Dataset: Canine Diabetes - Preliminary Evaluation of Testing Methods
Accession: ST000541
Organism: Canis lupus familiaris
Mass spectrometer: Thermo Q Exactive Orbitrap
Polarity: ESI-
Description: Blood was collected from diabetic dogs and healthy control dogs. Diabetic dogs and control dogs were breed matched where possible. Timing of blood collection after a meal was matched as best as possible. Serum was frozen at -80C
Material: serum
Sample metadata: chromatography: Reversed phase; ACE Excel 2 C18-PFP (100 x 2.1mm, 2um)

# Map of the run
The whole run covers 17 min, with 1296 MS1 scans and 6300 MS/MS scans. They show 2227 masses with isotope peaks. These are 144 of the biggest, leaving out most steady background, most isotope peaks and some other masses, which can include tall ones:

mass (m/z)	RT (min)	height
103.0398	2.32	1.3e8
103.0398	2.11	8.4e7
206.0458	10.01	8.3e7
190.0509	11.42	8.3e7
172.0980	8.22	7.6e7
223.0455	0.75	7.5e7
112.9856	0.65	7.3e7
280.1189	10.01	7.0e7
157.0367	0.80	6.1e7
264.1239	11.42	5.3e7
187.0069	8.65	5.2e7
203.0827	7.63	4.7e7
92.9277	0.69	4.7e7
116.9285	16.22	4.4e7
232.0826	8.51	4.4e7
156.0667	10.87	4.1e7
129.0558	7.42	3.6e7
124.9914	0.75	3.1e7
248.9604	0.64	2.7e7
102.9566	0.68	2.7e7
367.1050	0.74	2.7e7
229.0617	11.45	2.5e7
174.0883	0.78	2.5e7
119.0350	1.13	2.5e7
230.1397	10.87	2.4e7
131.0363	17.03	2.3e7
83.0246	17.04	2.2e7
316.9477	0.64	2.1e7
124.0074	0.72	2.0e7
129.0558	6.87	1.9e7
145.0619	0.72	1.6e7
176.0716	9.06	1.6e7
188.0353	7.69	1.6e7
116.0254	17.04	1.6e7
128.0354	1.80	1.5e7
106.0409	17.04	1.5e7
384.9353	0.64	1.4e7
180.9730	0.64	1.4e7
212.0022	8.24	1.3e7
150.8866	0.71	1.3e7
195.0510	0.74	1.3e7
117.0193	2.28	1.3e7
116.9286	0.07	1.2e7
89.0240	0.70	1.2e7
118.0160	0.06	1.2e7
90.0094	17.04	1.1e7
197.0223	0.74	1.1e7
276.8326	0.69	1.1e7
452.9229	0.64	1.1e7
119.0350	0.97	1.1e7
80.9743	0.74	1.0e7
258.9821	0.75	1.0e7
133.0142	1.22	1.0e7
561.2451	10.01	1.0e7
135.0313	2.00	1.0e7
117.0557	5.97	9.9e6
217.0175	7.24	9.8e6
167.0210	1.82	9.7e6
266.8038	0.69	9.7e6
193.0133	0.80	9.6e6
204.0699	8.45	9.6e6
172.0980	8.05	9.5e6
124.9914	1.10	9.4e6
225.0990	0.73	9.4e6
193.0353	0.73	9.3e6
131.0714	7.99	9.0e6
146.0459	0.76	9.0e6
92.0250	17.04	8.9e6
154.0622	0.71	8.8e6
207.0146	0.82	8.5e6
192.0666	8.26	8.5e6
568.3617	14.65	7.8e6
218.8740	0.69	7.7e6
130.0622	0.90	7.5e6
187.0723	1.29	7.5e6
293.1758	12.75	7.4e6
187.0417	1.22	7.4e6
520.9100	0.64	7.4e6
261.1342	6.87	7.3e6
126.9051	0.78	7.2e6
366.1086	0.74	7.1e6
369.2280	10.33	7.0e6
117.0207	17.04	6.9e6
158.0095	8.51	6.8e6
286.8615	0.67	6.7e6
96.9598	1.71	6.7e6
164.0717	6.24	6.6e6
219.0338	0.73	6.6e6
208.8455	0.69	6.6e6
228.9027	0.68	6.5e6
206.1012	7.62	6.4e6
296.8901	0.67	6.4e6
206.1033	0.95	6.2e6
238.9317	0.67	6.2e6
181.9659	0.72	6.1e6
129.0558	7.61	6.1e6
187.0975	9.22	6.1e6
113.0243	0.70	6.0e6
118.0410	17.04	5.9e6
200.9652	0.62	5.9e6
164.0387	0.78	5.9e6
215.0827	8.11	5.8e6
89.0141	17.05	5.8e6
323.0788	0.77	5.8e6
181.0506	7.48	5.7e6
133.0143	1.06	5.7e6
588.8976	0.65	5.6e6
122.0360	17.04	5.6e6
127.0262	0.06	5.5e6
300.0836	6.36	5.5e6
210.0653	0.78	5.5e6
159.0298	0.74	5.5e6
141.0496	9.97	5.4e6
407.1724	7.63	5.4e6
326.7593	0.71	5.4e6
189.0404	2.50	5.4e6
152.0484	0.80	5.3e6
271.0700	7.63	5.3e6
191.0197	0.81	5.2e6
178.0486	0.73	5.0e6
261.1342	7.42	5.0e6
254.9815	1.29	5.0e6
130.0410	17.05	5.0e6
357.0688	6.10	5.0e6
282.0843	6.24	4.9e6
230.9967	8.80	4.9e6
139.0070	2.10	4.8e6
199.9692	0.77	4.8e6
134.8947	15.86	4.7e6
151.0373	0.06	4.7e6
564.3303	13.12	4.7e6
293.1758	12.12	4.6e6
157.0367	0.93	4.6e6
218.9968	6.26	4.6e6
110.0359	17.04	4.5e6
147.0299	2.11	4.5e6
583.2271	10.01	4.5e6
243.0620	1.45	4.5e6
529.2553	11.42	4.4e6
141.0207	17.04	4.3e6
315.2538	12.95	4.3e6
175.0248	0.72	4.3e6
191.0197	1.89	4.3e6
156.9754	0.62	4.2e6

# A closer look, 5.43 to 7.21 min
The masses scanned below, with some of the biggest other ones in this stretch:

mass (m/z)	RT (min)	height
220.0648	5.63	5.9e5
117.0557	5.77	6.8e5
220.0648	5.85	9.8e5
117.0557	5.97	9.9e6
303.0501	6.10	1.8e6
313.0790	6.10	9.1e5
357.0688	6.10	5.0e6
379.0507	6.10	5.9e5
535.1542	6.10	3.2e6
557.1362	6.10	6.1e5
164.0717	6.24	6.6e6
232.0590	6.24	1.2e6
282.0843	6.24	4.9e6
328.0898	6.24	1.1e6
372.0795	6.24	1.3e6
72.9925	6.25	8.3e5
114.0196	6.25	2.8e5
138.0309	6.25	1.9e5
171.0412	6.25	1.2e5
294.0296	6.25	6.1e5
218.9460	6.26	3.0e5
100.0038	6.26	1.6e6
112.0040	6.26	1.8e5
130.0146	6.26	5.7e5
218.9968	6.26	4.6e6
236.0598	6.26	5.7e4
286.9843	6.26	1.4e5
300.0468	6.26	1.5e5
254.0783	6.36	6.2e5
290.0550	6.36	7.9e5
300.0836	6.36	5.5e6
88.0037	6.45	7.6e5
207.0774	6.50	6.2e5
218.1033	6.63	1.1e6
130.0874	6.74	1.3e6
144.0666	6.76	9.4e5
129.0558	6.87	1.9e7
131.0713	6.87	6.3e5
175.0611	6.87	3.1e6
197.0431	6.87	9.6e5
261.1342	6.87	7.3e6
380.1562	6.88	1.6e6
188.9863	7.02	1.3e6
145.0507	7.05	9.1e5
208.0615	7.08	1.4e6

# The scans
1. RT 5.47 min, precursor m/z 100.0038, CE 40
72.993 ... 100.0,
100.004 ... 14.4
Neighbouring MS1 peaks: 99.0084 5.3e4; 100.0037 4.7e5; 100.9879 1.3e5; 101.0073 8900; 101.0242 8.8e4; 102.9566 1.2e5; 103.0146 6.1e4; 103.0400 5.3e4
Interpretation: Likely formula C3H3NO3 ([M-H]-, ion C3H2NO3-). This scan alone may not settle the call.
Peak formulas, by exact mass:
  72.993 C2HO3-
  100.004 precursor
Possible structures for C3H3NO3 [M-H]- (probability):
  4-hydroxy-2H-1,2-oxazol-5-one, O=c1o[nH]cc1O (8%)
  2-cyano-2-hydroxyacetic acid, N#CC(O)C(=O)O (in silico) (5%)
  1,3-oxazole-4,5-diol, Oc1ncoc1O (3%)
  none of these (84%)

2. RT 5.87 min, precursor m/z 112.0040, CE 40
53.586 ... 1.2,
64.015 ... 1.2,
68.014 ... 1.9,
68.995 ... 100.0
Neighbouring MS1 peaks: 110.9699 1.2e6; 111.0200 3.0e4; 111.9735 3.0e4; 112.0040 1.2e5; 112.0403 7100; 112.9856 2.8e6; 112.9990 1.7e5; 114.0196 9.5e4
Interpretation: Likely formula C4H3NO3 ([M-H]-, ion C4H2NO3-). Much of the strong signal is not assigned to this ion.

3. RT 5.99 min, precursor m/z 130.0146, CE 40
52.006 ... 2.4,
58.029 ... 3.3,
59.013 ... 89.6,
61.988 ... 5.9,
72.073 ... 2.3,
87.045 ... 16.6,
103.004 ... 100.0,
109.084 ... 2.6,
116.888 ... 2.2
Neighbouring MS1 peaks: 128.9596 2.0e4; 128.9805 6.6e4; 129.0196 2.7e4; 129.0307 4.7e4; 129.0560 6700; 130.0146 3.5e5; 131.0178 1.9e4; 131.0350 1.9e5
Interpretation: The ion is C4H4NO4-.
Peak formulas, by exact mass:
  59.013 C2H3O2-
  103.004 C3H3O4-

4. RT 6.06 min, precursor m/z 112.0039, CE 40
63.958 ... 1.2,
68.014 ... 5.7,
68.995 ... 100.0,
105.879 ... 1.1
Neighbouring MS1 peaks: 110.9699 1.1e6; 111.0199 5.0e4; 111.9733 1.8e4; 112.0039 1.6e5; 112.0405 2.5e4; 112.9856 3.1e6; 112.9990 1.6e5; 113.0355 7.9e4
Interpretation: Likely formula C4H3NO3 ([M-H]-, ion C4H2NO3-). Much of the strong signal is not assigned to this ion.

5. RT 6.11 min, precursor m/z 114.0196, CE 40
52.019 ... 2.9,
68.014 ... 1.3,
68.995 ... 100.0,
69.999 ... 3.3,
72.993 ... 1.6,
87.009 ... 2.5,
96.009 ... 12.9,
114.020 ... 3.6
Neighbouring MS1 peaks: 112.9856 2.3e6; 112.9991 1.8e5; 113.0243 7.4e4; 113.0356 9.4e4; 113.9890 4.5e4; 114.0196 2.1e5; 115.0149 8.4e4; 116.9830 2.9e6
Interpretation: Likely formula C4H5NO3 ([M-H]-, ion C4H4NO3-). Much of the strong signal is not assigned to this ion.

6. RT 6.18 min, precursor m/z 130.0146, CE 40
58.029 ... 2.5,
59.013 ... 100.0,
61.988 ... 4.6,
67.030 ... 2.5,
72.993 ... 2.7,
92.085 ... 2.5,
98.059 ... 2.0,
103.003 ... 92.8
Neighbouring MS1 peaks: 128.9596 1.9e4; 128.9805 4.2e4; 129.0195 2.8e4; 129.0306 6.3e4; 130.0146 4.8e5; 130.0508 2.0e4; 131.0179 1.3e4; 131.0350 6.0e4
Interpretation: The ion is C4H4NO4-.
Peak formulas, by exact mass:
  59.013 C2H3O2-
  103.003 C3H3O4-

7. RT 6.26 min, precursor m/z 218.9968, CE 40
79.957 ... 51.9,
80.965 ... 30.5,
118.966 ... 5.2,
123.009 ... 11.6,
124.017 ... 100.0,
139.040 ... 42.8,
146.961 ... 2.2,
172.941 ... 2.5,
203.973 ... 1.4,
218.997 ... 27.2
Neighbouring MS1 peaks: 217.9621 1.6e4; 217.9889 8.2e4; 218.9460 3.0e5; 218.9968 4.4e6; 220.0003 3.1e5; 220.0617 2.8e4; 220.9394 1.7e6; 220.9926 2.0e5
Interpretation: The ion is C7H7O6S-.
Peak formulas, by exact mass:
  80.965 HO3S-
  124.017 C6H4O3-•
  139.040 C7H7O3-
  218.997 precursor

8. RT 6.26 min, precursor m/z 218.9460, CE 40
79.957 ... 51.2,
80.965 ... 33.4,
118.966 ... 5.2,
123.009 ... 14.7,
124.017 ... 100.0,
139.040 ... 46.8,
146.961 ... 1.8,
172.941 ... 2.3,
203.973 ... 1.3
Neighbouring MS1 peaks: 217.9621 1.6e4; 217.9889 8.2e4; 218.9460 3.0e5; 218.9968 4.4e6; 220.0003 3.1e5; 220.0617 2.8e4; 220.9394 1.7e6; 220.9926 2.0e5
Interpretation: Reads as inorganic or metal-containing ion. This scan alone may not settle the call. The spectrum may be mixed.

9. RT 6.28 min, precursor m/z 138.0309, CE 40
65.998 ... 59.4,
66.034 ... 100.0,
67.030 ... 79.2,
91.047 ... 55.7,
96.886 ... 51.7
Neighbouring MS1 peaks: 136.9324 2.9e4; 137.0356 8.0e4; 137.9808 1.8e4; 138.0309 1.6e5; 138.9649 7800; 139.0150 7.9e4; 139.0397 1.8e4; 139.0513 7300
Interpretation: The ion is C5H4N3O2-.
Peak formulas, by exact mass:
  65.998 C3NO-
  66.034 C4H4N-
  67.030 C3H3N2-

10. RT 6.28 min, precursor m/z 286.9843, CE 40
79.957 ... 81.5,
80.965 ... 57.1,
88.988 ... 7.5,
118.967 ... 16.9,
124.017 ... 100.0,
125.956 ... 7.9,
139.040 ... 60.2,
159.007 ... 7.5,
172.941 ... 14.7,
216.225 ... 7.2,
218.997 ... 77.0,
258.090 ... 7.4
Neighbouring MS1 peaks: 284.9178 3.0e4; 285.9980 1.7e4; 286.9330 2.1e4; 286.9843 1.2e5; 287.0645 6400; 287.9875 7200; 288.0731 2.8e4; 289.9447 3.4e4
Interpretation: Likely formula C7H8O6S ([M-H+HCOONa]-, ion C8H8NaO8S-). This ion alone may not settle the call.
Peak formulas, by exact mass:
  80.965 HO3S-
  88.988 C2HO4-
  124.017 C6H4O3-•
  139.040 C7H7O3-
  159.007 C7H4NaO3-
  218.997 C7H7O6S-

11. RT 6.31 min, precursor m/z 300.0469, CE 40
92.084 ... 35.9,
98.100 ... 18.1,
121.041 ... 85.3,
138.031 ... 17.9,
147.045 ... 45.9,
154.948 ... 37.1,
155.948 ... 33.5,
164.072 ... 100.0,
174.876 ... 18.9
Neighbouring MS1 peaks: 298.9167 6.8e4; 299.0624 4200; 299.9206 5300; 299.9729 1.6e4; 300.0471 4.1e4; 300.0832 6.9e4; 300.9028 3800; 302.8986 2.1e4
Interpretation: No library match. Tentative formulas, best first: C10H10N3O8-, score 0.62. Under C10H10N3O8-: assigned ions: 164.072 C9H10NO2-, 147.045 C9H7O2-, 138.031 C5H4N3O2-, 121.041 C6H5N2O-. The spectrum may be mixed.

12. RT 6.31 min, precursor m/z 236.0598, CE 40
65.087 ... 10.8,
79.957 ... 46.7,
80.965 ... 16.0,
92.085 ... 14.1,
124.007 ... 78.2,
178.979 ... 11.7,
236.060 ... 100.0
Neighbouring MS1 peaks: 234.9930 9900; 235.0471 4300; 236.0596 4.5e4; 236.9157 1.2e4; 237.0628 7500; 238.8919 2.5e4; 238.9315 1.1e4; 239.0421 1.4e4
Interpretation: Likely formula C8H15NO5S ([M-H]-, ion C8H14NO5S-).
Peak formulas, by exact mass:
  80.965 HO3S-
  124.007 C2H6NO3S-
  236.060 precursor

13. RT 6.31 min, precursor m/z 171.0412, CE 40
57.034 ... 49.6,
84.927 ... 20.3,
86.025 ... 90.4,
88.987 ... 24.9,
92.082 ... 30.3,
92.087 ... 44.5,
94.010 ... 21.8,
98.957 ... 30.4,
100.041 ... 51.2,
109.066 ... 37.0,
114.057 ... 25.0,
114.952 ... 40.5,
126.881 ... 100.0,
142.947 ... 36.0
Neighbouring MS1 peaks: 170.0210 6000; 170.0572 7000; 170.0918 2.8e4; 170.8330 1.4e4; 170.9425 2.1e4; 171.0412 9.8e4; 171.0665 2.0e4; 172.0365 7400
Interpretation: The ion is C6H7N2O4-. This ion alone may not settle the call. Much of the strong signal is not assigned to this ion.

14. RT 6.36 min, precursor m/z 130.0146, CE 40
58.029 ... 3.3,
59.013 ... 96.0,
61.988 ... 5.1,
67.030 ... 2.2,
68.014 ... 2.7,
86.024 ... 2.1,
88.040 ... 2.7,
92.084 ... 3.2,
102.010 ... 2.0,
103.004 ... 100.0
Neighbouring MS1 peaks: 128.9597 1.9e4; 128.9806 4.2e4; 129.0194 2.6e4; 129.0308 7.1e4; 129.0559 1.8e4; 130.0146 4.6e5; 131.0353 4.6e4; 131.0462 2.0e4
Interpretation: The ion is C4H4NO4-.
Peak formulas, by exact mass:
  59.013 C2H3O2-
  103.004 C3H3O4-

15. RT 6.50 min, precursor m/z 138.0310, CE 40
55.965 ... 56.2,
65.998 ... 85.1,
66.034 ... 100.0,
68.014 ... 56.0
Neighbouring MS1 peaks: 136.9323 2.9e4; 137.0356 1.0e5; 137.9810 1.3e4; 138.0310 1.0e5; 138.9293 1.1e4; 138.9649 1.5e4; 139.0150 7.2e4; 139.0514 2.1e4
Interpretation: The ion is C5H4N3O2-.
Peak formulas, by exact mass:
  65.998 C3NO-
  66.034 C4H4N-
  68.014 C3H2NO-

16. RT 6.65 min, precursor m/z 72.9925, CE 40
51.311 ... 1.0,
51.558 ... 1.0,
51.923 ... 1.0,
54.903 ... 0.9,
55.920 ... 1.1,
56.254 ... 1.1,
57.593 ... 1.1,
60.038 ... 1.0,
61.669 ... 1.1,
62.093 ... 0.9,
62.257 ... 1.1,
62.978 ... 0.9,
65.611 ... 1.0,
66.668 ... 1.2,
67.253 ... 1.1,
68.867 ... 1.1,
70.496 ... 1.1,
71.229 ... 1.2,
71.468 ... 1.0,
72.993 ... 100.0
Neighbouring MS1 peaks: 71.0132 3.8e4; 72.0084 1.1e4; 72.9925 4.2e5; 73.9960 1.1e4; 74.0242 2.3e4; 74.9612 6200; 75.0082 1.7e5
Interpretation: This mass peaks at the same time as that of scan 1, whose fragments include this mass, so it may be a piece broken off in the ion source. Going by this scan only: Reads as inorganic or metal-containing ion.

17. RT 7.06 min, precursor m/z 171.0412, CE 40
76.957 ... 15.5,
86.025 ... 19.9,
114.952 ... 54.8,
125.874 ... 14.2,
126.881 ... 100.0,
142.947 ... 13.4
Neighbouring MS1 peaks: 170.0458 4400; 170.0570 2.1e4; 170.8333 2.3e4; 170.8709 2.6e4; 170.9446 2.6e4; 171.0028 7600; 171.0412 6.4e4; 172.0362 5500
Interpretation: The ion is C6H7N2O4-. This ion alone may not settle the call. Much of the strong signal is not assigned to this ion. The spectrum may be mixed.

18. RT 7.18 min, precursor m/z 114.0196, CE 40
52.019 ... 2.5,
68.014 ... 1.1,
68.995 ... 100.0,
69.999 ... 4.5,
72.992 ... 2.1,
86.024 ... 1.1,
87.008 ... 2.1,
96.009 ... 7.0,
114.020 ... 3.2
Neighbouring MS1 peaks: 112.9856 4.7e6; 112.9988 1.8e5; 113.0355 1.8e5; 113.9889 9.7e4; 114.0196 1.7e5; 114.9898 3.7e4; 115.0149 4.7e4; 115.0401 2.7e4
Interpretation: Likely formula C4H5NO3 ([M-H]-, ion C4H4NO3-). Much of the strong signal is not assigned to this ion.

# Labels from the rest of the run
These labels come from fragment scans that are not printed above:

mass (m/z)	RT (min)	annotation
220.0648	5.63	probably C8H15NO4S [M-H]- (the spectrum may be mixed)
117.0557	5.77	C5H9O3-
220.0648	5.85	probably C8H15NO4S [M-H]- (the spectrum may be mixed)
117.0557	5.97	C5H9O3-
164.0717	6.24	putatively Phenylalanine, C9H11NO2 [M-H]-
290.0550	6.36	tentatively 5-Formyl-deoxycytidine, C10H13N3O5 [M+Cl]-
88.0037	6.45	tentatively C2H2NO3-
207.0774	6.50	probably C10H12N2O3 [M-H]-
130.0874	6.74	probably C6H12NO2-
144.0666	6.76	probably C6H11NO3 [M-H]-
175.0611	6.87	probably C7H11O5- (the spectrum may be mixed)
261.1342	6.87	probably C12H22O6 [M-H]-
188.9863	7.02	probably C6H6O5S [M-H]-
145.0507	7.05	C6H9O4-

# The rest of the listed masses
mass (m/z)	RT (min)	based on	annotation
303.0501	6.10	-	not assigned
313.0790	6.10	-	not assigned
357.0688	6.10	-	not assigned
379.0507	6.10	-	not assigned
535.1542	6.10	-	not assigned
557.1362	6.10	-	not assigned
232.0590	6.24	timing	probably [M-H+HCOONa]- of the molecule that gives 164.0717 (putatively Phenylalanine)
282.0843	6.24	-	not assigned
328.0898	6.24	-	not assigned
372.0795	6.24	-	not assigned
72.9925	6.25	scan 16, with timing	probably an in-source fragment of the molecule that gives 100.0038 (C3H3NO3)
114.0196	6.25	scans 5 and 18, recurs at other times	probably C4H5NO3 [M-H]- (the spectrum may be mixed) (perhaps background, or a peak's tail)
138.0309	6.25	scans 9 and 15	C5H4N3O2-
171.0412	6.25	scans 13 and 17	probably C6H7N2O4- (the spectrum may be mixed)
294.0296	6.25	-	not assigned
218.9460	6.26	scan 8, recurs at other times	probably an inorganic or metal-containing ion (perhaps background, or a peak's tail)
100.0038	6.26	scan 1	probably C3H3NO3 [M-H]-
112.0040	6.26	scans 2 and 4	probably C4H3NO3 [M-H]- (the spectrum may be mixed)
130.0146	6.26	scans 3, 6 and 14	C4H4NO4-
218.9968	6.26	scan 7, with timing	probably [M-H]- of the molecule that gives 286.9843 (C7H8O6S)
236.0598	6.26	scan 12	probably C8H15NO5S [M-H]-
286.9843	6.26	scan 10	probably C7H8O6S [M-H+HCOONa]-
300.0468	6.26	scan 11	not assigned
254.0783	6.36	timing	probably [M-H]- of the molecule that gives 290.0550 (tentatively 5-Formyl-deoxycytidine)
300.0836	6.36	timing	probably [M+HCOO]- of the molecule that gives 290.0550 (tentatively 5-Formyl-deoxycytidine)
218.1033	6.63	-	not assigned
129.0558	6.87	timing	probably [M-H]- of the molecule that gives 175.0611 (C6H10O3)
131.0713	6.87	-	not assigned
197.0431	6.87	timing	probably [M-H+HCOONa]- of the molecule that gives 175.0611 (C6H10O3)
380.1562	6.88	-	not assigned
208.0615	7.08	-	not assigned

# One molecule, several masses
- At 6.24 min, 2 masses probably come from one molecule, putatively Phenylalanine (C9H11NO2): 164.0717 [M-H]- and 232.0590 [M-H+HCOONa]-.
- At 6.26 min, 2 masses probably come from one molecule, C3H3NO3: 100.0038 [M-H]- and 72.9925 fragment.
- At 6.26 min, 2 masses probably come from one molecule, C7H8O6S: 286.9843 [M-H+HCOONa]- and 218.9968 [M-H]-.
- At 6.36 min, 3 masses probably come from one molecule, tentatively 5-Formyl-deoxycytidine (C10H13N3O5): 290.0550 [M+Cl]-, 254.0783 [M-H]- and 300.0836 [M+HCOO]-.
- At 6.87 min, 3 masses probably come from one molecule, C6H10O3: 175.0611 [M+HCOO]-, 129.0558 [M-H]- and 197.0431 [M-H+HCOONa]-.